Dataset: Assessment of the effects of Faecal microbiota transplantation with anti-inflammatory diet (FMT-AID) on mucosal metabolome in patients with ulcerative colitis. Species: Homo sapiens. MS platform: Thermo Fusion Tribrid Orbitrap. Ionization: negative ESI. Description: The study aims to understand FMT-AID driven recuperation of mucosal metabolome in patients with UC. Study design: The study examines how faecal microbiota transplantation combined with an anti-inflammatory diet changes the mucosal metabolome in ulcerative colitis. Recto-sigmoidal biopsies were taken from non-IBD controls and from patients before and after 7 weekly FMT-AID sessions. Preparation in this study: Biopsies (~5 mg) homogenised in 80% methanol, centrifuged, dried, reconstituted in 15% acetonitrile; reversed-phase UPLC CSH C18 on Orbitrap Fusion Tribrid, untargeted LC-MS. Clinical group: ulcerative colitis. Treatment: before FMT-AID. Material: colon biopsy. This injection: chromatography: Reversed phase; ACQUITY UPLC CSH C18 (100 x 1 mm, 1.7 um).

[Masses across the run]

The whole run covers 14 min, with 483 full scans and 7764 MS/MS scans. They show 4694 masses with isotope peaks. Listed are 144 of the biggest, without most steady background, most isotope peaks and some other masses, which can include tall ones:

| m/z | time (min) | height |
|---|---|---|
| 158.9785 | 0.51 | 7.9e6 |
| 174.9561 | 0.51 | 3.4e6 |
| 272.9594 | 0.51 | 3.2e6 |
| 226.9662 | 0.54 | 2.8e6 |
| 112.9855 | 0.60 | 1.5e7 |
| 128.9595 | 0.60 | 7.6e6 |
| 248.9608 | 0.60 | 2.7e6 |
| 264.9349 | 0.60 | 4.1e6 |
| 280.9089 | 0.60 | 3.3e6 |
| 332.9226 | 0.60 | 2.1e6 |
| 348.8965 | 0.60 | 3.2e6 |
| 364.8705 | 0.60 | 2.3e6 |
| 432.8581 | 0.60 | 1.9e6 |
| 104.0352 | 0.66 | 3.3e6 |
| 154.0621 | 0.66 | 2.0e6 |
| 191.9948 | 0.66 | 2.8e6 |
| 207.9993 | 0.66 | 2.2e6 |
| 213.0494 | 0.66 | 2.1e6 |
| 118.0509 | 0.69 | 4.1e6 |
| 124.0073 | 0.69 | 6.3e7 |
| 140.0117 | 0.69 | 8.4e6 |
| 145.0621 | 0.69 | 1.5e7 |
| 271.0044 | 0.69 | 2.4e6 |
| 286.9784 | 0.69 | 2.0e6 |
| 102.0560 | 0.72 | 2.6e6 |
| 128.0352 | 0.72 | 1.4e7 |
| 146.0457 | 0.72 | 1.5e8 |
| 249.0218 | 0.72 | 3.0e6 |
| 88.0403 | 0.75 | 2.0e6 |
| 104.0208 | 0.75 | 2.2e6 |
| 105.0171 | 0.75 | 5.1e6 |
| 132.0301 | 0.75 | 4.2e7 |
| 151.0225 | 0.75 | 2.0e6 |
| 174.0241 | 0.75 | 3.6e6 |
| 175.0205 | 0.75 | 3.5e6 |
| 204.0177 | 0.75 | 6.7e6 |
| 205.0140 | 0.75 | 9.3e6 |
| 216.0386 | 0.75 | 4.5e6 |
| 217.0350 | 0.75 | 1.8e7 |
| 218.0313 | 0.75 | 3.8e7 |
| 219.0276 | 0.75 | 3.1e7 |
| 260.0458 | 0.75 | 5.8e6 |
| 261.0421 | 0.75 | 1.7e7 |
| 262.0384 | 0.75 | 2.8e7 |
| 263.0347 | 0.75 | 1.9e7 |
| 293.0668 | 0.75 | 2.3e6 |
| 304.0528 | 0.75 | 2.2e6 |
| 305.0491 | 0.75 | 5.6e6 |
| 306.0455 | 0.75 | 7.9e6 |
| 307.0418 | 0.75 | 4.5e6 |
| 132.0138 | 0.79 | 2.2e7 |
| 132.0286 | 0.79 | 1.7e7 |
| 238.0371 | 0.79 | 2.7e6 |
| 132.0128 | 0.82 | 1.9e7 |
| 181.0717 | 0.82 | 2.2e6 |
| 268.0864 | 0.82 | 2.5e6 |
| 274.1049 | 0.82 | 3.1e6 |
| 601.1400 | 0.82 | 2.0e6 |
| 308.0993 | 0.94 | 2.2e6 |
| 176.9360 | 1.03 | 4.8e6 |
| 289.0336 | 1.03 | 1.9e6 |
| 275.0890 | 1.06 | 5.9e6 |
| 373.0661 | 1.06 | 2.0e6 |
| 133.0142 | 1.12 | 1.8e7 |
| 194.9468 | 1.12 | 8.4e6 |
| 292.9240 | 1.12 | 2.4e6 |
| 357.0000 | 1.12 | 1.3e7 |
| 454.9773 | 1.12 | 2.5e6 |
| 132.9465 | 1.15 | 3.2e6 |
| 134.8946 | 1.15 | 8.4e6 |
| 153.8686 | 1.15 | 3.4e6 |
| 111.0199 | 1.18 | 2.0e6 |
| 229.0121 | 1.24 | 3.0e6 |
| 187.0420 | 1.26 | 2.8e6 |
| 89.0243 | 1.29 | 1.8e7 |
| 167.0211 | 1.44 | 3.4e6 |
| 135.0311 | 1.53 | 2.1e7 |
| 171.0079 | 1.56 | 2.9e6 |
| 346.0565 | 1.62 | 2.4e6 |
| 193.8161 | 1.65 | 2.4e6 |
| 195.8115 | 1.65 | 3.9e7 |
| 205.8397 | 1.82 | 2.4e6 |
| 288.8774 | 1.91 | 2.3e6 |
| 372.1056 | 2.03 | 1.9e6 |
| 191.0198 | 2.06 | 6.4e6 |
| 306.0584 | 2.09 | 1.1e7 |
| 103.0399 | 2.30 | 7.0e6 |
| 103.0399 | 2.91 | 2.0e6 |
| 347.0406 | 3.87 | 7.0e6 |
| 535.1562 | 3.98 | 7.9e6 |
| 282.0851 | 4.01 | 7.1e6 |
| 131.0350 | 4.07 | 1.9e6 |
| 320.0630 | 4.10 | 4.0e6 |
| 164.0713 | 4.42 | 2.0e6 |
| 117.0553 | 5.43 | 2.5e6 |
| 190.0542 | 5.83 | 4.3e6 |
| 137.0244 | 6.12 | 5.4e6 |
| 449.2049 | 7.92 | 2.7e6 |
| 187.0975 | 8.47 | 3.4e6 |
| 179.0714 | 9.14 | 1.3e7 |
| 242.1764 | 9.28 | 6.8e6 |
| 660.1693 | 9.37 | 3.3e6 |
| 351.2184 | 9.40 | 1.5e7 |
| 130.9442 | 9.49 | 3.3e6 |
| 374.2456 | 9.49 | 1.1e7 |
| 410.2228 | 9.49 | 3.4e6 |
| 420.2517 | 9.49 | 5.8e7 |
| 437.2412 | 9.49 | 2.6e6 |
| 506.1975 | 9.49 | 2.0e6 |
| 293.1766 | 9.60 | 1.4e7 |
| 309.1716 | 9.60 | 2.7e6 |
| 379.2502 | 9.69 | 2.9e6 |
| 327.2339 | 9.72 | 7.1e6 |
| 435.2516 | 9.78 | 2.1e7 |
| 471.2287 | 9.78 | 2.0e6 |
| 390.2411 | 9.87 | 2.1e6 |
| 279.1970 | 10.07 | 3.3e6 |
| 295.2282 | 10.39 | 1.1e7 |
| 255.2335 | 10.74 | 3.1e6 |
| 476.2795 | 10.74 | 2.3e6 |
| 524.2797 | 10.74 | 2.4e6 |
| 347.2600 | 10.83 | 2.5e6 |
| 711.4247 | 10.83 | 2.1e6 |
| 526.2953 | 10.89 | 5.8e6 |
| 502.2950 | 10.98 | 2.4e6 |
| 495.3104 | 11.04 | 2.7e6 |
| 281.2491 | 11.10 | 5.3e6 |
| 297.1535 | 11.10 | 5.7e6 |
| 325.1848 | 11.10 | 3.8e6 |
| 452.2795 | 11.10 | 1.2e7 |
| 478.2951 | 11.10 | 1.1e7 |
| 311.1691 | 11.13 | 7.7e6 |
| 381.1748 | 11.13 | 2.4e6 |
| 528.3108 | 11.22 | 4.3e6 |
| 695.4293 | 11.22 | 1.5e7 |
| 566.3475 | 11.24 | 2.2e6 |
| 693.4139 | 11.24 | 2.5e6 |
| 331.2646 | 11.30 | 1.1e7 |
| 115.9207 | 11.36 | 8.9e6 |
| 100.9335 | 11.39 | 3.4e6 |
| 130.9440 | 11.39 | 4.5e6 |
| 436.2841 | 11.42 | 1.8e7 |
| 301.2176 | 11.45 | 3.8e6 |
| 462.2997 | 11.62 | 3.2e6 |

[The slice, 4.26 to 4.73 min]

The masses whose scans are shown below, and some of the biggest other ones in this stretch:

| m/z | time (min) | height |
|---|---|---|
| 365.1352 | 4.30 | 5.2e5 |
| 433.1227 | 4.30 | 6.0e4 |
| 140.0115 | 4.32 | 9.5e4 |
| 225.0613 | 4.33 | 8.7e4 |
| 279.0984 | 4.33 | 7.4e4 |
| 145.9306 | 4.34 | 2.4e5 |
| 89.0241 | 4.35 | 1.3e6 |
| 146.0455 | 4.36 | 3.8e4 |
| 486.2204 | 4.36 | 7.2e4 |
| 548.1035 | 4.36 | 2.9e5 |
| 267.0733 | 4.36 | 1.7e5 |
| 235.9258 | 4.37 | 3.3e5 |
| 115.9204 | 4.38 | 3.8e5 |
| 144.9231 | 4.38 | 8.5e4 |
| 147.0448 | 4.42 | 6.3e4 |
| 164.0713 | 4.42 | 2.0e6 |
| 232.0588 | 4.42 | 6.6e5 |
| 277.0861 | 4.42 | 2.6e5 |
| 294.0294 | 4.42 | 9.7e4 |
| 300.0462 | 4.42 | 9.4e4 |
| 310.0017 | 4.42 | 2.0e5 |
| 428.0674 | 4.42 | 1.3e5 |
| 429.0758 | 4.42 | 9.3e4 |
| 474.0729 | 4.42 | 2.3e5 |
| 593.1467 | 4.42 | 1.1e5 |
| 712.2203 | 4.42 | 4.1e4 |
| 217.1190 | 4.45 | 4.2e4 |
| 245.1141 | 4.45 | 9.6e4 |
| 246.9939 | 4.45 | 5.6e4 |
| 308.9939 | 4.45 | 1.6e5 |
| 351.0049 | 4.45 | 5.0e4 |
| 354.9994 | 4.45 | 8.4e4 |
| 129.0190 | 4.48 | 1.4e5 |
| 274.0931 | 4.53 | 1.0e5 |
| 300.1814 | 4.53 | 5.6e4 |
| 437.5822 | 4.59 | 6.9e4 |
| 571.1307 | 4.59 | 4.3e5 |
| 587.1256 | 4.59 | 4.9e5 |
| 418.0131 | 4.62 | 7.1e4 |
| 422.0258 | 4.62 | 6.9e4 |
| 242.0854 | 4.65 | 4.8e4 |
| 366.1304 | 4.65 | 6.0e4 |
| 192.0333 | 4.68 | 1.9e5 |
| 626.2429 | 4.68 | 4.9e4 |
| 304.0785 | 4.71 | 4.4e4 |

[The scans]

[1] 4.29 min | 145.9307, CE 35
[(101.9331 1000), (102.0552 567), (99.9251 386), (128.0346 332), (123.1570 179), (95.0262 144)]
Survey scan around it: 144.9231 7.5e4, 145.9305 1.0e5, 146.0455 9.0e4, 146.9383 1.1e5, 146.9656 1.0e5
Likely inorganic or metal-containing ion. The spectrum may be mixed.

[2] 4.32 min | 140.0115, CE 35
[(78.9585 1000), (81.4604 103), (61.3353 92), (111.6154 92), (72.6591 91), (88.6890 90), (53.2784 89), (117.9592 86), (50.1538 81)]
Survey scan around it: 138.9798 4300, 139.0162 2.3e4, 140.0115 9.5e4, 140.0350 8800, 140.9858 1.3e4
Best ion formula, uncertain: C2H7NO4P-. Possibly formed in the source.
Peak assignments: 78.9585 O3P-

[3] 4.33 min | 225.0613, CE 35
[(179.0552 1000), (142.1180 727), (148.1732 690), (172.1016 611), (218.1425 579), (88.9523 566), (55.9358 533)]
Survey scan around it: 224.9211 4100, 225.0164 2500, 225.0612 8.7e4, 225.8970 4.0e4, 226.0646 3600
Best ion formula, uncertain: C7H13O8-. Much of the strong signal is not assigned to this ion.

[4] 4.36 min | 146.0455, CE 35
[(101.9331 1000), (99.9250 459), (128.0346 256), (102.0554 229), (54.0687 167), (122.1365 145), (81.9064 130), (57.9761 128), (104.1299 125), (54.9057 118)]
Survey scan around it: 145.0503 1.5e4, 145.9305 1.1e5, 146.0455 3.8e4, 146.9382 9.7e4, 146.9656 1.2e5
No annotation. The spectrum may be mixed.

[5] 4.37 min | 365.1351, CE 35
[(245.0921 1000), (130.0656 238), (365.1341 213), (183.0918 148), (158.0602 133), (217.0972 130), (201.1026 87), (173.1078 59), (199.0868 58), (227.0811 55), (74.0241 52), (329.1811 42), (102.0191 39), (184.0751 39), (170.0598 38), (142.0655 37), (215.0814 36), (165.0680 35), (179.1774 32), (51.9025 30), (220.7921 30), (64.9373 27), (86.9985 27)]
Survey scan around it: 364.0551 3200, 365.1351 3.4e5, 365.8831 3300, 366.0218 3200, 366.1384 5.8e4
[M-H]- of C17H22N2O7; a weak lead is Tryptophan 2-C-mannoside, NC(Cc1c(C2OC(CO)C(O)C(O)C2O)[nH]c2ccccc12)C(=O)O or something close to it.
Peak assignments: 365.1341 precursor; 245.0921 C13H13N2O3-; 227.0811 C13H11N2O2-; 217.0972 C12H13N2O2-; 201.1026 C12H13N2O-; 199.0868 C12H11N2O-; 183.0918 C12H11N2-; 173.1078 C11H13N2-; 158.0602 C10H8NO-; 130.0656 C9H8N-; 74.0241 C2H4NO2-
Possible structures for C17H22N2O7 [M-H]- (probability): Tryptophan 2-C-mannoside, NC(Cc1c(C2OC(CO)C(O)C(O)C2O)[nH]c2ccccc12)C(=O)O 37%; O=C(O)C1Cc2c([nH]c3ccccc23)C(C(O)C(O)C(O)C(O)CO)N1 13%; something else 50%

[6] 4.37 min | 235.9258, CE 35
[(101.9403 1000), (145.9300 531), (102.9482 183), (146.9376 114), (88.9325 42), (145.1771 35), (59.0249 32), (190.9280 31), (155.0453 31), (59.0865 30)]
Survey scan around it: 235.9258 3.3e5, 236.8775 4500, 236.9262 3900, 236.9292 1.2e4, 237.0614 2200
Likely inorganic or metal-containing ion.

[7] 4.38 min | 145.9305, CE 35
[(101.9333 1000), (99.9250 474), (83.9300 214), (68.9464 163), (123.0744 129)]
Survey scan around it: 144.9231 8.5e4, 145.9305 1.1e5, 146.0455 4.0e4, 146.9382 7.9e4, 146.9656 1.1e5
Likely inorganic or metal-containing ion.

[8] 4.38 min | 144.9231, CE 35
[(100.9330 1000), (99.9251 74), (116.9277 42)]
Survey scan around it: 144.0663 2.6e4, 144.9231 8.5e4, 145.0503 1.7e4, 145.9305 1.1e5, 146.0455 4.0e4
Likely inorganic or metal-containing ion.

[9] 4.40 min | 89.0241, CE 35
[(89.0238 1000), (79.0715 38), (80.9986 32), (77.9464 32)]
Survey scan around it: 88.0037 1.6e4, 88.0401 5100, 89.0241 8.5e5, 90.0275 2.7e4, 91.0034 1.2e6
Best ion formula, uncertain: C3H5O3-. A better scan would help confirm this.

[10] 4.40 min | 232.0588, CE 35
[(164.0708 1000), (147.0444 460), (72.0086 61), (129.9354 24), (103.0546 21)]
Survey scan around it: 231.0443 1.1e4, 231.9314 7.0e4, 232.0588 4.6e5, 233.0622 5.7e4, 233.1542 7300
Likely Phenylalanine, NC(Cc1ccccc1)C(=O)O (C9H11NO2, [M-H+HCOONa]-). Another ion of the same compound would help confirm this.
Peak assignments: 164.0708 C9H10NO2-; 147.0444 C9H7O2- (*C(Cc1ccccc1)C(=O)O); 72.0086 C2H2NO2-

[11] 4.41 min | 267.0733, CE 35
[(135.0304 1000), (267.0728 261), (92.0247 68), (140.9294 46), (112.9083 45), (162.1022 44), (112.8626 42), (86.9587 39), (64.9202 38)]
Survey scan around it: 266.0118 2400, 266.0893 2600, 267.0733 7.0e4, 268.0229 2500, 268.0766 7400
Likely formula C10H12N4O5 ([M-H]-, ion C10H11N4O5-).
Peak assignments: 267.0728 precursor; 135.0304 C5H3N4O-; 92.0247 C4H2N3-

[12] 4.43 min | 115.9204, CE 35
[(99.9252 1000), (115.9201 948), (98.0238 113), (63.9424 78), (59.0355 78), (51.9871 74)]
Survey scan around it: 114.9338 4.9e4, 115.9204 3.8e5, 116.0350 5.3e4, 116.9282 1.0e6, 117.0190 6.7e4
Likely inorganic or metal-containing ion.

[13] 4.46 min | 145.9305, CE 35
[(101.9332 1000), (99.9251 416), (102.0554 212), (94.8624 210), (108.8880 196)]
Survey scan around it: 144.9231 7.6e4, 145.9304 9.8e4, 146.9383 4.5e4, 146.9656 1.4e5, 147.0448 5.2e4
Likely inorganic or metal-containing ion.

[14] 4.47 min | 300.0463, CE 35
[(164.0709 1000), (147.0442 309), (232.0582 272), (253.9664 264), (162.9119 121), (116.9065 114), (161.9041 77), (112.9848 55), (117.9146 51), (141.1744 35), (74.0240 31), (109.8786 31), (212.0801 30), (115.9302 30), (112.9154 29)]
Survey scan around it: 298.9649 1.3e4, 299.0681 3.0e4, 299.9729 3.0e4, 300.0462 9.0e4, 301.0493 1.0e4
Formula candidates: C13H15ClNO3S-, score 0.22.

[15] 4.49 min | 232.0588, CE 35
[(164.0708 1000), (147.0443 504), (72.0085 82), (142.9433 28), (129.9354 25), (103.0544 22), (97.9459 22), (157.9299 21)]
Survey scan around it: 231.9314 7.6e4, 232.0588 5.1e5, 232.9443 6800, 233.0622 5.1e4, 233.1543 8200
Likely Phenylalanine, NC(Cc1ccccc1)C(=O)O (C9H11NO2, [M-H+HCOONa]-). Another ion of the same compound would help confirm this.
Peak assignments: 164.0708 C9H10NO2-; 147.0443 C9H7O2- (*C(Cc1ccccc1)C(=O)O); 72.0085 C2H2NO2-

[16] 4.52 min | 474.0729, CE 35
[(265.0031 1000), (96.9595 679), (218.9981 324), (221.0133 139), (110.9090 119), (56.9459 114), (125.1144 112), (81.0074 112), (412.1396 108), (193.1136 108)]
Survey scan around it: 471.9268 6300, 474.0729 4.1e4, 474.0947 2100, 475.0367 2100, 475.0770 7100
Formula candidates: C18H20NO12S-, score 0.21.

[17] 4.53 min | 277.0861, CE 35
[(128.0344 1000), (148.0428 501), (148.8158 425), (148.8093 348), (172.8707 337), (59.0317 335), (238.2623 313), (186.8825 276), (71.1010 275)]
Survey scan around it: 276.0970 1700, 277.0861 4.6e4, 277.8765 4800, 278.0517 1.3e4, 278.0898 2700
Tentatively gamma-Glutamylmethionine, CSCCC(NC(=O)CCC(N)C(=O)O)C(=O)O (C10H18N2O5S, [M-H]-). Much of the strong signal is not assigned to this ion.

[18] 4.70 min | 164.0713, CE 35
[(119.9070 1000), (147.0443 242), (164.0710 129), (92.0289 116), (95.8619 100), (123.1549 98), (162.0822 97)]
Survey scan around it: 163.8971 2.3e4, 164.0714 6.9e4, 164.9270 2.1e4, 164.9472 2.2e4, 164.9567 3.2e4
This mass peaks at the same time as that of scan 10, and together they fit one molecule, C9H11NO2, as [M-H+HCOONa]- there and [M-H]- here. So this ion is probably C9H10NO2-.

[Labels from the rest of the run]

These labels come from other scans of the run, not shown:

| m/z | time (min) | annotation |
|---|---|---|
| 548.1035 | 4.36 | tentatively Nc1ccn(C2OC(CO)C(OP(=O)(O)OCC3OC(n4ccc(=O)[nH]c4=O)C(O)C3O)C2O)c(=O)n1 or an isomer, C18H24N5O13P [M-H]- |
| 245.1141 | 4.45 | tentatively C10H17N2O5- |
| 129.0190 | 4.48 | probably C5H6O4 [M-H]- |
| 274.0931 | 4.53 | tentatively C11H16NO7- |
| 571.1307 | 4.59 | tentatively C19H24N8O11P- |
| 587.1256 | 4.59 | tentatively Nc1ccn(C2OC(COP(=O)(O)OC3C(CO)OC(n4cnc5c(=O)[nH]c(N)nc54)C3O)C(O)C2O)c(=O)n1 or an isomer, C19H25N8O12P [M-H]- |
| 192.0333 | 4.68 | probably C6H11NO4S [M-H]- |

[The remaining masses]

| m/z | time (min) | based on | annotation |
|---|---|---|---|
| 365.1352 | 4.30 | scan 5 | tentatively Tryptophan 2-C-mannoside or an isomer, C17H22N2O7 [M-H]- |
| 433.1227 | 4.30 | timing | probably [M-H+HCOONa]- of the molecule that gives 365.1352 (tentatively Tryptophan 2-C-mannoside or an isomer) |
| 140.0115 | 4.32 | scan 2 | tentatively C2H7NO4P- |
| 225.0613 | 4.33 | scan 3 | tentatively C7H13O8- (the spectrum may be mixed) |
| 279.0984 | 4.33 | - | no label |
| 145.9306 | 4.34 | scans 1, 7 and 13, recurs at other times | probably an inorganic or metal-containing ion (perhaps background, or a peak's tail) |
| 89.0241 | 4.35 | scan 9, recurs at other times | tentatively C3H5O3- (perhaps background, or a peak's tail) |
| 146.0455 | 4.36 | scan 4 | no label |
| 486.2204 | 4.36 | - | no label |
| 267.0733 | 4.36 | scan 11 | probably C10H12N4O5 [M-H]- |
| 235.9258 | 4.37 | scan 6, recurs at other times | probably an inorganic or metal-containing ion (perhaps background, or a peak's tail) |
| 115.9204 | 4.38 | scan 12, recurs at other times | probably an inorganic or metal-containing ion (perhaps background, or a peak's tail) |
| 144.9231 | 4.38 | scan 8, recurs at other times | probably an inorganic or metal-containing ion (perhaps background, or a peak's tail) |
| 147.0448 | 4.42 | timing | probably an in-source fragment of the molecule that gives 232.0588 (likely Phenylalanine) |
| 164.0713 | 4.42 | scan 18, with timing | probably [M-H]- of the molecule that gives 232.0588 (likely Phenylalanine) |
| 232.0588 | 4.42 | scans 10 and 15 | likely Phenylalanine, C9H11NO2 [M-H+HCOONa]- |
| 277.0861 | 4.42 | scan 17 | tentatively gamma-Glutamylmethionine, C10H18N2O5S [M-H]- (the spectrum may be mixed) |
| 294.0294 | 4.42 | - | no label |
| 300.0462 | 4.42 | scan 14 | no label |
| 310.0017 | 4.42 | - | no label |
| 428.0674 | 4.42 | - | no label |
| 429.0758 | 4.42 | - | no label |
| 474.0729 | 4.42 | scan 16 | no label |
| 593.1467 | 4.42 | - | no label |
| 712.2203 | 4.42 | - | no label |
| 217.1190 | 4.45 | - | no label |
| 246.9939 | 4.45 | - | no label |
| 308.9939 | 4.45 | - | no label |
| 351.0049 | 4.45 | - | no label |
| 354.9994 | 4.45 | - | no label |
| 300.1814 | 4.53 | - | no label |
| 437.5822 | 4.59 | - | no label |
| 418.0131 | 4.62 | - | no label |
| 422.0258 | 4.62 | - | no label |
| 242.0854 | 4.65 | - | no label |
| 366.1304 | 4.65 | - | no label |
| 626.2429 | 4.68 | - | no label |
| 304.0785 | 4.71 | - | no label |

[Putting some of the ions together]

- At 4.30 min, 2 masses probably come from one molecule, tentatively Tryptophan 2-C-mannoside or an isomer (C17H22N2O7): 365.1352 [M-H]- and 433.1227 [M-H+HCOONa]-.
- At 4.42 min, 3 masses probably come from one molecule, likely Phenylalanine (C9H11NO2): 232.0588 [M-H+HCOONa]-, 164.0713 [M-H]- and 147.0448 fragment.